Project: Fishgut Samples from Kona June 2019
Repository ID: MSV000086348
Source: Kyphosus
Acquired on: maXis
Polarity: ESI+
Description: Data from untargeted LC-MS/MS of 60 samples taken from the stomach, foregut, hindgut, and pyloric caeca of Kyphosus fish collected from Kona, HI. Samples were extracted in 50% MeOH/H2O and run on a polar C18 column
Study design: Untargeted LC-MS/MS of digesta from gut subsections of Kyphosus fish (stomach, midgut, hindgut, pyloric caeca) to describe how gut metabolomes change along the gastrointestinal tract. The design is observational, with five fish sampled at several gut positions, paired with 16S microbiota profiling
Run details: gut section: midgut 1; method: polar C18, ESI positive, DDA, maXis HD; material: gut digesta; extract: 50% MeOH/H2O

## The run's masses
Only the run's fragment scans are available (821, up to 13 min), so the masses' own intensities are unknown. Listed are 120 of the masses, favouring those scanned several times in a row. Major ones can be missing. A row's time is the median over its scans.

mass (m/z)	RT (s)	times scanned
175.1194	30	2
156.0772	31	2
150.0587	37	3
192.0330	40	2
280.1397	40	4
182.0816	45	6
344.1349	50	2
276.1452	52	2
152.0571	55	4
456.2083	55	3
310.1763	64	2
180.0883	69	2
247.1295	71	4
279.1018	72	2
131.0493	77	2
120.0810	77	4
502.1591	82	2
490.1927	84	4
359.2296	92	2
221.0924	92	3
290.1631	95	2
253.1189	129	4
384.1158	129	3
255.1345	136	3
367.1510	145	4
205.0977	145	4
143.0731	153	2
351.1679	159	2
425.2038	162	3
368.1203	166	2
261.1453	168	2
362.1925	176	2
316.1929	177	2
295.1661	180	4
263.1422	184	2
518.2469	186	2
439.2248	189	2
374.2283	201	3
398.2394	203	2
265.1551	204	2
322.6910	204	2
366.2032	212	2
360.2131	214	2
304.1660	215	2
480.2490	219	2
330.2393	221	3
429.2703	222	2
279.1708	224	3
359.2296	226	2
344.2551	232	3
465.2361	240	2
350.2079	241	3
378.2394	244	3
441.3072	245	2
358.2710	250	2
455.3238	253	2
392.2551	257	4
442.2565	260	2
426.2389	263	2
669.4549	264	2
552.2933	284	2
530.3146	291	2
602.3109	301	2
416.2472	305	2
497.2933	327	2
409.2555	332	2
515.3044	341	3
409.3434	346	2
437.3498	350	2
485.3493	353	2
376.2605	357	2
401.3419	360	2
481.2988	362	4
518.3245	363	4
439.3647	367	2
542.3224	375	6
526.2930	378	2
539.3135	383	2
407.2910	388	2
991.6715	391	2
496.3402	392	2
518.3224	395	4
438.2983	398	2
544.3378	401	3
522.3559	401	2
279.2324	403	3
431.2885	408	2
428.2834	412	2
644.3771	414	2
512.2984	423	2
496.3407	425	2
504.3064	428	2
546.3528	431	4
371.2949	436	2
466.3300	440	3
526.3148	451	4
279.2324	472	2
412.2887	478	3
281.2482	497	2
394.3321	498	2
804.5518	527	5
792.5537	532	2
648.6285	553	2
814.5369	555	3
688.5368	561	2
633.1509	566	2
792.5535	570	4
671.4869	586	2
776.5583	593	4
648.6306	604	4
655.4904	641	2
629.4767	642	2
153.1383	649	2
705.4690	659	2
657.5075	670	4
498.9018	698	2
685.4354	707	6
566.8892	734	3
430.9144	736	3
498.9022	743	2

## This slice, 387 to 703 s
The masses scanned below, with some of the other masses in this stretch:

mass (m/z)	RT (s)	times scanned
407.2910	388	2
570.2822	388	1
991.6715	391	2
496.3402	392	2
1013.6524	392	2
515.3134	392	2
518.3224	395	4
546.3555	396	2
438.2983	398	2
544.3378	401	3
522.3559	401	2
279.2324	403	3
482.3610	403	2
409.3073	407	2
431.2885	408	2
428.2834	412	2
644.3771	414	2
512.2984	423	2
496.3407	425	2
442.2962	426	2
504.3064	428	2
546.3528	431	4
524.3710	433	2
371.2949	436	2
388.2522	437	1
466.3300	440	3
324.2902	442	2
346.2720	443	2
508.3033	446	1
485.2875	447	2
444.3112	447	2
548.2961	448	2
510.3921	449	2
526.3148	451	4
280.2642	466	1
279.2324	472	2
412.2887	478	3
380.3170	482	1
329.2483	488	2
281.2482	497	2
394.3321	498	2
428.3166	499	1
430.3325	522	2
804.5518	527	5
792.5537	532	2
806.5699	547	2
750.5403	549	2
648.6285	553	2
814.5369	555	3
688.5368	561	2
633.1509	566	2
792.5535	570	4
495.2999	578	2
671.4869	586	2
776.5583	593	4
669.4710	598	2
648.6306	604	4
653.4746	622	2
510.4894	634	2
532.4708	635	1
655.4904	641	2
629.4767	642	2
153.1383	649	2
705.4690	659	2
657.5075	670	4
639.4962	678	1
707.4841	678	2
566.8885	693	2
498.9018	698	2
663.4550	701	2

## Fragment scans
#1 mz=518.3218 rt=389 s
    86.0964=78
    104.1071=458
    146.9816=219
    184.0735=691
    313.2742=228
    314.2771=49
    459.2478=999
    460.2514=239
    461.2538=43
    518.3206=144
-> Tentative: LPC 16:0 (C24H50NO7P, [M+Na]+). Class: lysophosphatidylcholine.
Peaks: 86.0964: C5H12N+; 104.1071: C5H14NO+; 146.9816: C2H5NaO4P+; 313.2742: C19H37O3+; 459.2478: C21H41NaO7P+ (loss of C3H9N); 518.3206: precursor

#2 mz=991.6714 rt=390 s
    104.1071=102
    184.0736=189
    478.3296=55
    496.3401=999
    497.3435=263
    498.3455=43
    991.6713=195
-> Appears at about the same time as scan 1, and together they fit one molecule, C24H50NO7P, as [M+Na]+ there and [2M+H]+ here. That would make the ion C48H101N2O14P2+.
Peaks: 104.1071: C5H14NO+; 184.0736: C5H15NO4P+; 991.6713: precursor

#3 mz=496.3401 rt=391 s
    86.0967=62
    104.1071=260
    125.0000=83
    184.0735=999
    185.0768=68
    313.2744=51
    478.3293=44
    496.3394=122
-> Appears at about the same time as scan 1, and together they fit one molecule, C24H50NO7P, as [M+Na]+ there and [M+H]+ here. lysophosphatidylcholine; LPC 16:0; C24H50NO7P; [M+H]+. Branching and the place of the chain on the backbone are not determined.
Peaks: 86.0967: C5H12N+; 104.1071: C5H14NO+; 125.0000: C2H6O4P+; 184.0735: C5H15NO4P+; 313.2744: C19H37O3+; 478.3293: C24H49NO6P+ (loss of H2O); 496.3394: precursor

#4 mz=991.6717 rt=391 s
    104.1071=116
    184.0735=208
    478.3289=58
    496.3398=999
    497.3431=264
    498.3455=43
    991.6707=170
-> Elutes with scan 3, and together they fit one molecule, C24H50NO7P, as [M+H]+ there and [2M+H]+ here. The ion is then C48H101N2O14P2+.
Peaks: 104.1071: C5H14NO+; 184.0735: C5H15NO4P+; 478.3289: C24H49NO6P+; 496.3398: C24H51NO7P+; 991.6707: precursor

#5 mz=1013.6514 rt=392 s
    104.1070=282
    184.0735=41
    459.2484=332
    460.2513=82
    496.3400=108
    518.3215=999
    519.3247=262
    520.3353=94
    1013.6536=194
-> Appears at about the same time as scan 3, and the two masses fit one molecule, C24H50NO7P, as [M+H]+ there and [2M+Na]+ here. That would make the ion C48H100N2NaO14P2+.
Peaks: 104.1070: C5H14NO+

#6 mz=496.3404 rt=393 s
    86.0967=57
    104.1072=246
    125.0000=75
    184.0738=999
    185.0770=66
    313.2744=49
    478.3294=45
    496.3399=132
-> Comes out with scan 1, and the two masses fit one molecule, C24H50NO7P, as [M+Na]+ there and [M+H]+ here. lysophosphatidylcholine; LPC 16:0; C24H50NO7P; [M+H]+. Branching and the place of the chain on the backbone are not determined.
Peaks: 86.0967: C5H12N+; 104.1072: C5H14NO+; 125.0000: C2H6O4P+; 184.0738: C5H15NO4P+; 313.2744: C19H37O3+; 478.3294: C24H49NO6P+ (loss of H2O); 496.3399: precursor

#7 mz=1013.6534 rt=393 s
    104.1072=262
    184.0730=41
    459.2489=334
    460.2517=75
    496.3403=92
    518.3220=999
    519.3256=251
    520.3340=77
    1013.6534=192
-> Comes out with scan 3, and together they fit one molecule, C24H50NO7P, as [M+H]+ there and [2M+Na]+ here. So this ion is probably C48H100N2NaO14P2+.
Peaks: 104.1072: C5H14NO+

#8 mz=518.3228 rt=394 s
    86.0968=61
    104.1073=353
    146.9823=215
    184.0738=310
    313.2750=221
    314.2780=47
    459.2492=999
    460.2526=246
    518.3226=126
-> Elutes with scan 3, and together they fit one molecule, C24H50NO7P, as [M+H]+ there and [M+Na]+ here. Tentative: LPC 16:0 (C24H50NO7P, [M+Na]+).
Peaks: 86.0968: C5H12N+; 104.1073: C5H14NO+; 146.9823: C2H5NaO4P+; 313.2750: C19H37O3+; 459.2492: C21H41NaO7P+ (loss of C3H9N); 518.3226: precursor

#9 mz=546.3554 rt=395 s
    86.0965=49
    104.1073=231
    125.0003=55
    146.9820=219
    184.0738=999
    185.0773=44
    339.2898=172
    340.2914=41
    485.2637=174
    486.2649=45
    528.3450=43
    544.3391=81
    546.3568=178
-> Probably LPC 20:3, C28H52NO7P, as [M+H]+. (p = 0.72).
Peaks: 86.0965: C5H12N+; 104.1073: C5H14NO+; 125.0003: C2H6O4P+; 184.0738: C5H15NO4P+; 339.2898: C21H39O3+; 528.3450: C28H51NO6P+ (loss of H2O); 546.3568: precursor

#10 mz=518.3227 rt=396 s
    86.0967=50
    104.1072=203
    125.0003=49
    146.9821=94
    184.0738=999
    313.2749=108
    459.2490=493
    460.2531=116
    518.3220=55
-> Comes out with scan 3, and together they fit one molecule, C24H50NO7P, as [M+H]+ there and [M+Na]+ here. The ion is then C24H50NNaO7P+.
Peaks: 86.0967: C5H12N+; 104.1072: C5H14NO+; 146.9821: C2H5NaO4P+; 313.2749: C19H37O3+; 459.2490: C21H41NaO7P+ (loss of C3H9N); 518.3220: precursor

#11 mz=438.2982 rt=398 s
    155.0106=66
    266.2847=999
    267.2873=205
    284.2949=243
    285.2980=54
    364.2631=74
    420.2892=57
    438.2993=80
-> LPE O-16:1, C21H44NO6P, [M+H]+ (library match). The chain is known only by its carbons and double bonds. (ether lysophosphatidylethanolamine).
Peaks: 155.0106: C3H8O5P+; 266.2847: C18H36N+; 284.2949: C18H38NO+; 364.2631: C18H39NO4P+ (loss of C3H6O2); 420.2892: C21H43NO5P+ (loss of H2O); 438.2993: precursor

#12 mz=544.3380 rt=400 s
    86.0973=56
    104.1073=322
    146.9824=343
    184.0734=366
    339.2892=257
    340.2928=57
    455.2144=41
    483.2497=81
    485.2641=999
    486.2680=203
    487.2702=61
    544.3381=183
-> Likely formula C26H52NO7P ([M+Na]+, ion C26H52NNaO7P+). (p = 0.99). Likely class: Glycerophospholipids.
Peaks: 86.0973: C5H12N+; 104.1073: C5H14NO+; 146.9824: C2H5NaO4P+; 485.2641: C23H43NaO7P+ (loss of C3H9N); 544.3381: precursor

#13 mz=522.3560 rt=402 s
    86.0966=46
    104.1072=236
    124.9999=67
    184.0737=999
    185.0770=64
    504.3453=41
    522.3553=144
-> Elutes with scan 12, and together they fit one molecule, C26H52NO7P, as [M+Na]+ there and [M+H]+ here. lysophosphatidylcholine; LPC 18:1; C26H52NO7P; [M+H]+.
Peaks: 86.0966: C5H12N+; 104.1072: C5H14NO+; 124.9999: C2H6O4P+; 184.0737: C5H15NO4P+; 504.3453: C26H51NO6P+ (loss of H2O); 522.3553: precursor

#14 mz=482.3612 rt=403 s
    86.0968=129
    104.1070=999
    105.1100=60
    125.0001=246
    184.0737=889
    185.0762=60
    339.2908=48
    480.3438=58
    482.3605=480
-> Probably LPC O-16:0, C24H52NO6P, as [M+H]+. (p = 0.75).
Peaks: 86.0968: C5H12N+; 104.1070: C5H14NO+; 125.0001: C2H6O4P+; 184.0737: C5H15NO4P+; 339.2908: C21H39O3+; 482.3605: precursor

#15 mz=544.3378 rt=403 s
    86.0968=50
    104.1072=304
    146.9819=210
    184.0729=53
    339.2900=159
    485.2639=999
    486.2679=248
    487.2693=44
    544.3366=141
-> Elutes with scan 13, and together they fit one molecule, C26H52NO7P, as [M+H]+ there and [M+Na]+ here. The ion is then C26H52NNaO7P+.
Peaks: 86.0968: C5H12N+; 104.1072: C5H14NO+; 146.9819: C2H5NaO4P+; 339.2900: C21H39O3+; 485.2639: C23H43NaO7P+ (loss of C3H9N); 544.3366: precursor

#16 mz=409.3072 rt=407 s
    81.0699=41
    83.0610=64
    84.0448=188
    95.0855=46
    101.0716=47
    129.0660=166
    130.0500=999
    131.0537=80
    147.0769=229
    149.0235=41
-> A weak lead: FA 18:2 amide of glutamine, C23H40N2O4, [M+H]+. (p = 0.53).
Peaks: 81.0699: C6H9+; 83.0610: C4H7N2+; 84.0448: C4H6NO+; 95.0855: C7H11+; 101.0716: C4H9N2O+; 129.0660: C5H9N2O2+; 130.0500: C5H8NO3+; 147.0769: C5H11N2O3+; 149.0235: C8H5O3+

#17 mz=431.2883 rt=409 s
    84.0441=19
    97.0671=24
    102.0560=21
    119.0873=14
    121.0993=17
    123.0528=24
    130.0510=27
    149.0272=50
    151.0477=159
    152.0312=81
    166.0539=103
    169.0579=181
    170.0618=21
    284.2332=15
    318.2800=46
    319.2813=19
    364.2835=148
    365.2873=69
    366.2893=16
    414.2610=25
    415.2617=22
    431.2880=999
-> Elutes with scan 16, and the two masses fit one molecule, C23H40N2O4, as [M+H]+ there and [M+Na]+ here. The ion is then C23H40N2NaO4+.
Peaks: 84.0441: C4H6NO+; 102.0560: C4H8NO2+; 123.0528: C4H8N2NaO+; 130.0510: C5H8NO3+; 151.0477: C5H8N2NaO2+; 152.0312: C5H7NNaO3+; 169.0579: C5H10N2NaO3+; 318.2800: C21H36NO+; 414.2610: C23H37NNaO4+ (loss of NH3); 431.2880: precursor

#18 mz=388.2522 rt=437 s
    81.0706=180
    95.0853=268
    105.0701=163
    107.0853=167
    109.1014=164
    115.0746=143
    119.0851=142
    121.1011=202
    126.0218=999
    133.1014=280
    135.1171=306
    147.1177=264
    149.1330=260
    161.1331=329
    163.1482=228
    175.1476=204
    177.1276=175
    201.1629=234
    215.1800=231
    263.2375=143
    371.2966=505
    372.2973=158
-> Likely formula C20H37NO4S ([M+H]+, ion C20H38NO4S+). (p = 0.83).
Peaks: 81.0706: C6H9+; 95.0853: C7H11+; 105.0701: C8H9+; 107.0853: C8H11+; 109.1014: C8H13+; 115.0746: C6H11O2+; 119.0851: C9H11+; 121.1011: C9H13+; 126.0218: C2H8NO3S+; 133.1014: C10H13+; 135.1171: C10H15+; 147.1177: C11H15+; 149.1330: C11H17+; 161.1331: C12H17+; 163.1482: C12H19+; 175.1476: C13H19+; 177.1276: C12H17O+; 201.1629: C15H21+; 263.2375: C18H31O+

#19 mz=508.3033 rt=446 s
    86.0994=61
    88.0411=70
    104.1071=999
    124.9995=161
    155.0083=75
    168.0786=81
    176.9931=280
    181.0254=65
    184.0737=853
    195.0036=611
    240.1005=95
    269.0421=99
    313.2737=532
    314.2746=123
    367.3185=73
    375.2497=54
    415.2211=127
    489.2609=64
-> Best ion formula, uncertain: C24H47NO8P+. (p = 0.76). Likely class: Glycerophospholipids.
Peaks: 104.1071: C5H14NO+; 124.9995: C2H6O4P+; 168.0786: C5H15NO3P+; 181.0254: C5H10O5P+; 184.0737: C5H15NO4P+; 240.1005: C8H19NO5P+; 269.0421: C8H14O8P+; 313.2737: C19H37O3+

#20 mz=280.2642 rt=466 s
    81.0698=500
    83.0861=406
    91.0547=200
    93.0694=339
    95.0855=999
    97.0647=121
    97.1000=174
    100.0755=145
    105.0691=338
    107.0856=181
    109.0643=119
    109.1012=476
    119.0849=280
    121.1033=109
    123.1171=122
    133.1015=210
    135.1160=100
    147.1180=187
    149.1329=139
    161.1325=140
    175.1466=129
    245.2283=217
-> Probably FA 18:2 amide, C18H33NO, as [M+H]+. (p = 0.77).
Peaks: 81.0698: C6H9+; 83.0861: C6H11+; 91.0547: C7H7+; 93.0694: C7H9+; 95.0855: C7H11+; 97.0647: C6H9O+; 100.0755: C5H10NO+; 105.0691: C8H9+; 107.0856: C8H11+; 109.0643: C7H9O+; 109.1012: C8H13+; 119.0849: C9H11+; 123.1171: C9H15+; 133.1015: C10H13+; 147.1180: C11H15+; 149.1329: C11H17+

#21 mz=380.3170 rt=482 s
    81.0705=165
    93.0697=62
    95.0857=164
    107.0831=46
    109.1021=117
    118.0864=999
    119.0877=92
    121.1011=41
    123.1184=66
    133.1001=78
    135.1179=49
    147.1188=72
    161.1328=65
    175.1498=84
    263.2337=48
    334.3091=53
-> A weak lead: FA 18:2 amide of norvaline, C23H41NO3, [M+H]+. (p = 0.57).
Peaks: 81.0705: C6H9+; 93.0697: C7H9+; 95.0857: C7H11+; 109.1021: C8H13+; 118.0864: C5H12NO2+; 121.1011: C9H13+; 135.1179: C10H15+; 161.1328: C12H17+; 334.3091: C22H40NO+ (loss of CH2O2)

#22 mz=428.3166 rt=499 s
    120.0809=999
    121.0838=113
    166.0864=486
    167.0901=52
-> A weak lead: FA 18:2 amide of phenylalanine, C27H41NO3, [M+H]+. (p = 0.68).
Peaks: 166.0864: C9H12NO2+

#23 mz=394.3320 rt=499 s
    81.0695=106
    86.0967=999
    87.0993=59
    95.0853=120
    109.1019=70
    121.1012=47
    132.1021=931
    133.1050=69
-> A weak lead: FA 18:2 amide of leucine, C24H43NO3, [M+H]+. (p = 0.64).
Peaks: 81.0695: C6H9+; 86.0967: C5H12N+; 95.0853: C7H11+; 109.1019: C8H13+; 121.1012: C9H13+; 132.1021: C6H14NO2+

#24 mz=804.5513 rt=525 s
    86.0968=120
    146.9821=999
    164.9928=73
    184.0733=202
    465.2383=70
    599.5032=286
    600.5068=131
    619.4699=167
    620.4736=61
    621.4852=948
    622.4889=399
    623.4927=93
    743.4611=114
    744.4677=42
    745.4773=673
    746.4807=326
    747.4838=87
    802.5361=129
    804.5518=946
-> Likely formula C44H80NO8P ([M+Na]+, ion C44H80NNaO8P+). (p = 0.81). Likely class: Glycerophospholipids.
Peaks: 86.0968: C5H12N+; 146.9821: C2H5NaO4P+; 164.9928: C2H7NaO5P+; 745.4773: C41H71NaO8P+ (loss of C3H9N); 804.5518: precursor

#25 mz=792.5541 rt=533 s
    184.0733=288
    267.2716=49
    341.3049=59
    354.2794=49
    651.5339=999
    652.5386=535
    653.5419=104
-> Ion formula C45H79NO8P+; adduct and structure open.

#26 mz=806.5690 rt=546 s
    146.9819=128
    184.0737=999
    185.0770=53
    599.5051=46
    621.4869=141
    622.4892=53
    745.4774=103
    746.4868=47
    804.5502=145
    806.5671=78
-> Likely formula C46H80NO8P ([M+H]+, ion C46H81NO8P+). (p = 0.94). Likely class: Glycerophospholipids.
Peaks: 184.0737: C5H15NO4P+; 599.5051: C39H67O4+; 806.5671: precursor

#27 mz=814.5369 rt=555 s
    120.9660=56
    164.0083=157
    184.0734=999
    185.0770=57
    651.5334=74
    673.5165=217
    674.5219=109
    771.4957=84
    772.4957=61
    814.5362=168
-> Best ion formula, uncertain: C45H78NNaO8P+. (p = 0.78). Likely class: Glycerophospholipids.
Peaks: 164.0083: C2H8NNaO4P+; 673.5165: C43H70NaO4+; 771.4957: C43H73NaO8P+ (loss of C2H5N); 814.5362: precursor

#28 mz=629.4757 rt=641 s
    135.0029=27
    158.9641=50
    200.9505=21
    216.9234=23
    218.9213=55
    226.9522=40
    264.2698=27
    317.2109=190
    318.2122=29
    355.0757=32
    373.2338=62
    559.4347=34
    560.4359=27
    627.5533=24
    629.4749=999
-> Best ion formula, uncertain: C37H66NaO6+.

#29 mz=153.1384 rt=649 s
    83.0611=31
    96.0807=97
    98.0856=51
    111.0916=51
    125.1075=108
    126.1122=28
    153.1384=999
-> Ion formula C9H17N2+; adduct and structure open. (p = 1.00). Likely class: Azepanes.
Peaks: 83.0611: C4H7N2+ (loss of C5H10); 96.0807: C6H10N+ (loss of C3H7N); 111.0916: C6H11N2+ (loss of C3H6); 125.1075: C7H13N2+ (loss of C2H4); 153.1384: precursor

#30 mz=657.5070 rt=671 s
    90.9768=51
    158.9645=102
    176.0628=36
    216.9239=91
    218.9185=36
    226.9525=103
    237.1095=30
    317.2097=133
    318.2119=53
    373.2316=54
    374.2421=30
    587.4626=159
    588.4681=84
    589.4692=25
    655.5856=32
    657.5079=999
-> Best ion formula, uncertain: C39H70NaO6+.

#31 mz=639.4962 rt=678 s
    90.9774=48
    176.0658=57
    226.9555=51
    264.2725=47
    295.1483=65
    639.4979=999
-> Best ion formula, uncertain: C39H68NaO5+. This ion alone may not settle the call.

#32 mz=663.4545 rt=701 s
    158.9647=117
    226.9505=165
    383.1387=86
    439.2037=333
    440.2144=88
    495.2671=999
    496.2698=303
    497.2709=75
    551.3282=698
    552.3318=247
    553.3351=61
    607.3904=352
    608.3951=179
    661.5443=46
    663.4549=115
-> Putatively Tris(2,4-di-tert-butylphenyl)phosphate (C42H63O4P, [M+H]+): CC(C)(C)c1ccc(OP(=O)(Oc2ccc(C(C)(C)C)cc2C(C)(C)C)Oc2ccc(C(C)(C)C)cc2C(C)(C)C)c(C(C)(C)C)c1. Belongs to Organic phosphoric acids and derivatives.
Peaks: 439.2037: C26H32O4P+; 495.2671: C30H40O4P+; 551.3282: C34H48O4P+; 607.3904: C38H56O4P+ (loss of C4H8); 663.4549: precursor

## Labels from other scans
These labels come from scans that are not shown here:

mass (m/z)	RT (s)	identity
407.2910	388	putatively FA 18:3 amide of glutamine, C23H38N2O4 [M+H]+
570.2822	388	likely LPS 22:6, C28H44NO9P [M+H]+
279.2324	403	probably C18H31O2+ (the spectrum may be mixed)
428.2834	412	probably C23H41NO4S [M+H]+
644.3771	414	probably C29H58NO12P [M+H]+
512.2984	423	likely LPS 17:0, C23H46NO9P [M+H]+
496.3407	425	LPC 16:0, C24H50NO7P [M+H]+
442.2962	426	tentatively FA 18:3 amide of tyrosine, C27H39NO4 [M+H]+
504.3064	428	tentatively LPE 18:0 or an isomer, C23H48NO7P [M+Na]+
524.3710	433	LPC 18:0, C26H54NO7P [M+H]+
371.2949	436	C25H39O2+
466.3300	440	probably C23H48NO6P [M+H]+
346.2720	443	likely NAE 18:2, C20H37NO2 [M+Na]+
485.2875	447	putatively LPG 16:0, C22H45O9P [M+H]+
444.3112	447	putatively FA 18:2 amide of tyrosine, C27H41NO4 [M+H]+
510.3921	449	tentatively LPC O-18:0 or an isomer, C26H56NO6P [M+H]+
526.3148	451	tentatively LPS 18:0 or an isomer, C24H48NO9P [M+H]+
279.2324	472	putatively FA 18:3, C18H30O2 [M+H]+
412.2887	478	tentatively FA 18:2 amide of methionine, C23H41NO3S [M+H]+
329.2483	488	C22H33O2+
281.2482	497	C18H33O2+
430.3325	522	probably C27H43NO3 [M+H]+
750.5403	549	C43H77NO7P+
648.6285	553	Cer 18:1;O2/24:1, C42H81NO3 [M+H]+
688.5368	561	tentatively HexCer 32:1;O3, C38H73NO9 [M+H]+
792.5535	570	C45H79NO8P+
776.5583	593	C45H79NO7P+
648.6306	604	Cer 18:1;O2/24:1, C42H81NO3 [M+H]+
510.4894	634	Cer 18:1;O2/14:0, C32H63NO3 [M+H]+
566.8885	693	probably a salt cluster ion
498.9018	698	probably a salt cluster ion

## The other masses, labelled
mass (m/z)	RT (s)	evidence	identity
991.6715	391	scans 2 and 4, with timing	probably [2M+H]+ of the molecule that gives 496.3402 (LPC 16:0)
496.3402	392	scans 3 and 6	LPC 16:0, C24H50NO7P [M+H]+
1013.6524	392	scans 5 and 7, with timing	probably [2M+Na]+ of the molecule that gives 496.3402 (LPC 16:0)
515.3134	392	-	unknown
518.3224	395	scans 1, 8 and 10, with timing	probably [M+Na]+ of the molecule that gives 496.3402 (LPC 16:0)
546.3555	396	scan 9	likely LPC 20:3, C28H52NO7P [M+H]+
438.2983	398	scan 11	putatively LPE O-16:1, C21H44NO6P [M+H]+
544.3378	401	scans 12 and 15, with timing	probably [M+Na]+ of the molecule that gives 522.3559 (LPC 18:1)
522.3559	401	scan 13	LPC 18:1, C26H52NO7P [M+H]+
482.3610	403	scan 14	likely LPC O-16:0, C24H52NO6P [M+H]+
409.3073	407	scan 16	tentatively FA 18:2 amide of glutamine, C23H40N2O4 [M+H]+
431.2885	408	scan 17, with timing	probably [M+Na]+ of the molecule that gives 409.3073 (tentatively FA 18:2 amide of glutamine)
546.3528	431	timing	probably [M+Na]+ of the molecule that gives 524.3710 (LPC 18:0)
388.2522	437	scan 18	probably C20H37NO4S [M+H]+
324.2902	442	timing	probably [M+H]+ of the molecule that gives 346.2720 (likely NAE 18:2)
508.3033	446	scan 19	tentatively C24H47NO8P+
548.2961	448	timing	probably [M+Na]+ of the molecule that gives 526.3148 (tentatively LPS 18:0 or an isomer)
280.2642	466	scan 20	likely FA 18:2 amide, C18H33NO [M+H]+
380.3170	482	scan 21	tentatively FA 18:2 amide of norvaline, C23H41NO3 [M+H]+
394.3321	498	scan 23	tentatively FA 18:2 amide of leucine, C24H43NO3 [M+H]+
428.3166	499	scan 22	tentatively FA 18:2 amide of phenylalanine, C27H41NO3 [M+H]+
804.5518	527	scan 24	probably C44H80NO8P [M+Na]+
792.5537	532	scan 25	probably C45H79NO8P+
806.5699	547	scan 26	probably C46H80NO8P [M+H]+
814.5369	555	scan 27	tentatively C45H78NNaO8P+
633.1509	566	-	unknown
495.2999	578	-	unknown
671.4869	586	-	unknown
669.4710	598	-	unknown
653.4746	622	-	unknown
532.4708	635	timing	probably [M+Na]+ of the molecule that gives 510.4894 (Cer 18:1;O2/14:0)
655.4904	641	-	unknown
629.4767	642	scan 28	tentatively C37H66NaO6+
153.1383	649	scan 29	C9H17N2+
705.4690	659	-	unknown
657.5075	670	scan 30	tentatively C39H70NaO6+
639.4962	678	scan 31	tentatively C39H68NaO5+
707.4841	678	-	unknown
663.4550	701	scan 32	putatively Tris(2,4-di-tert-butylphenyl)phosphate, C42H63O4P [M+H]+, usually a lab contaminant

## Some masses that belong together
- At 392 s, 4 masses probably come from one molecule, LPC 16:0 (C24H50NO7P): 496.3402 [M+H]+, 518.3224 [M+Na]+, 991.6715 [2M+H]+ and 1013.6524 [2M+Na]+.
- At 401 s, 2 masses probably come from one molecule, LPC 18:1 (C26H52NO7P): 522.3559 [M+H]+ and 544.3378 [M+Na]+.
- At 407 s, 2 masses probably come from one molecule, tentatively FA 18:2 amide of glutamine (C23H40N2O4): 409.3073 [M+H]+ and 431.2885 [M+Na]+.
- At 433 s, 2 masses probably come from one molecule, LPC 18:0 (C26H54NO7P): 524.3710 [M+H]+ and 546.3528 [M+Na]+.
- At 443 s, 2 masses probably come from one molecule, likely NAE 18:2 (C20H37NO2): 346.2720 [M+Na]+ and 324.2902 [M+H]+.
- At 451 s, 2 masses probably come from one molecule, tentatively LPS 18:0 or an isomer (C24H48NO9P): 526.3148 [M+H]+ and 548.2961 [M+Na]+.
- At 634 s, 2 masses probably come from one molecule, Cer 18:1;O2/14:0 (C32H63NO3): 510.4894 [M+H]+ and 532.4708 [M+Na]+.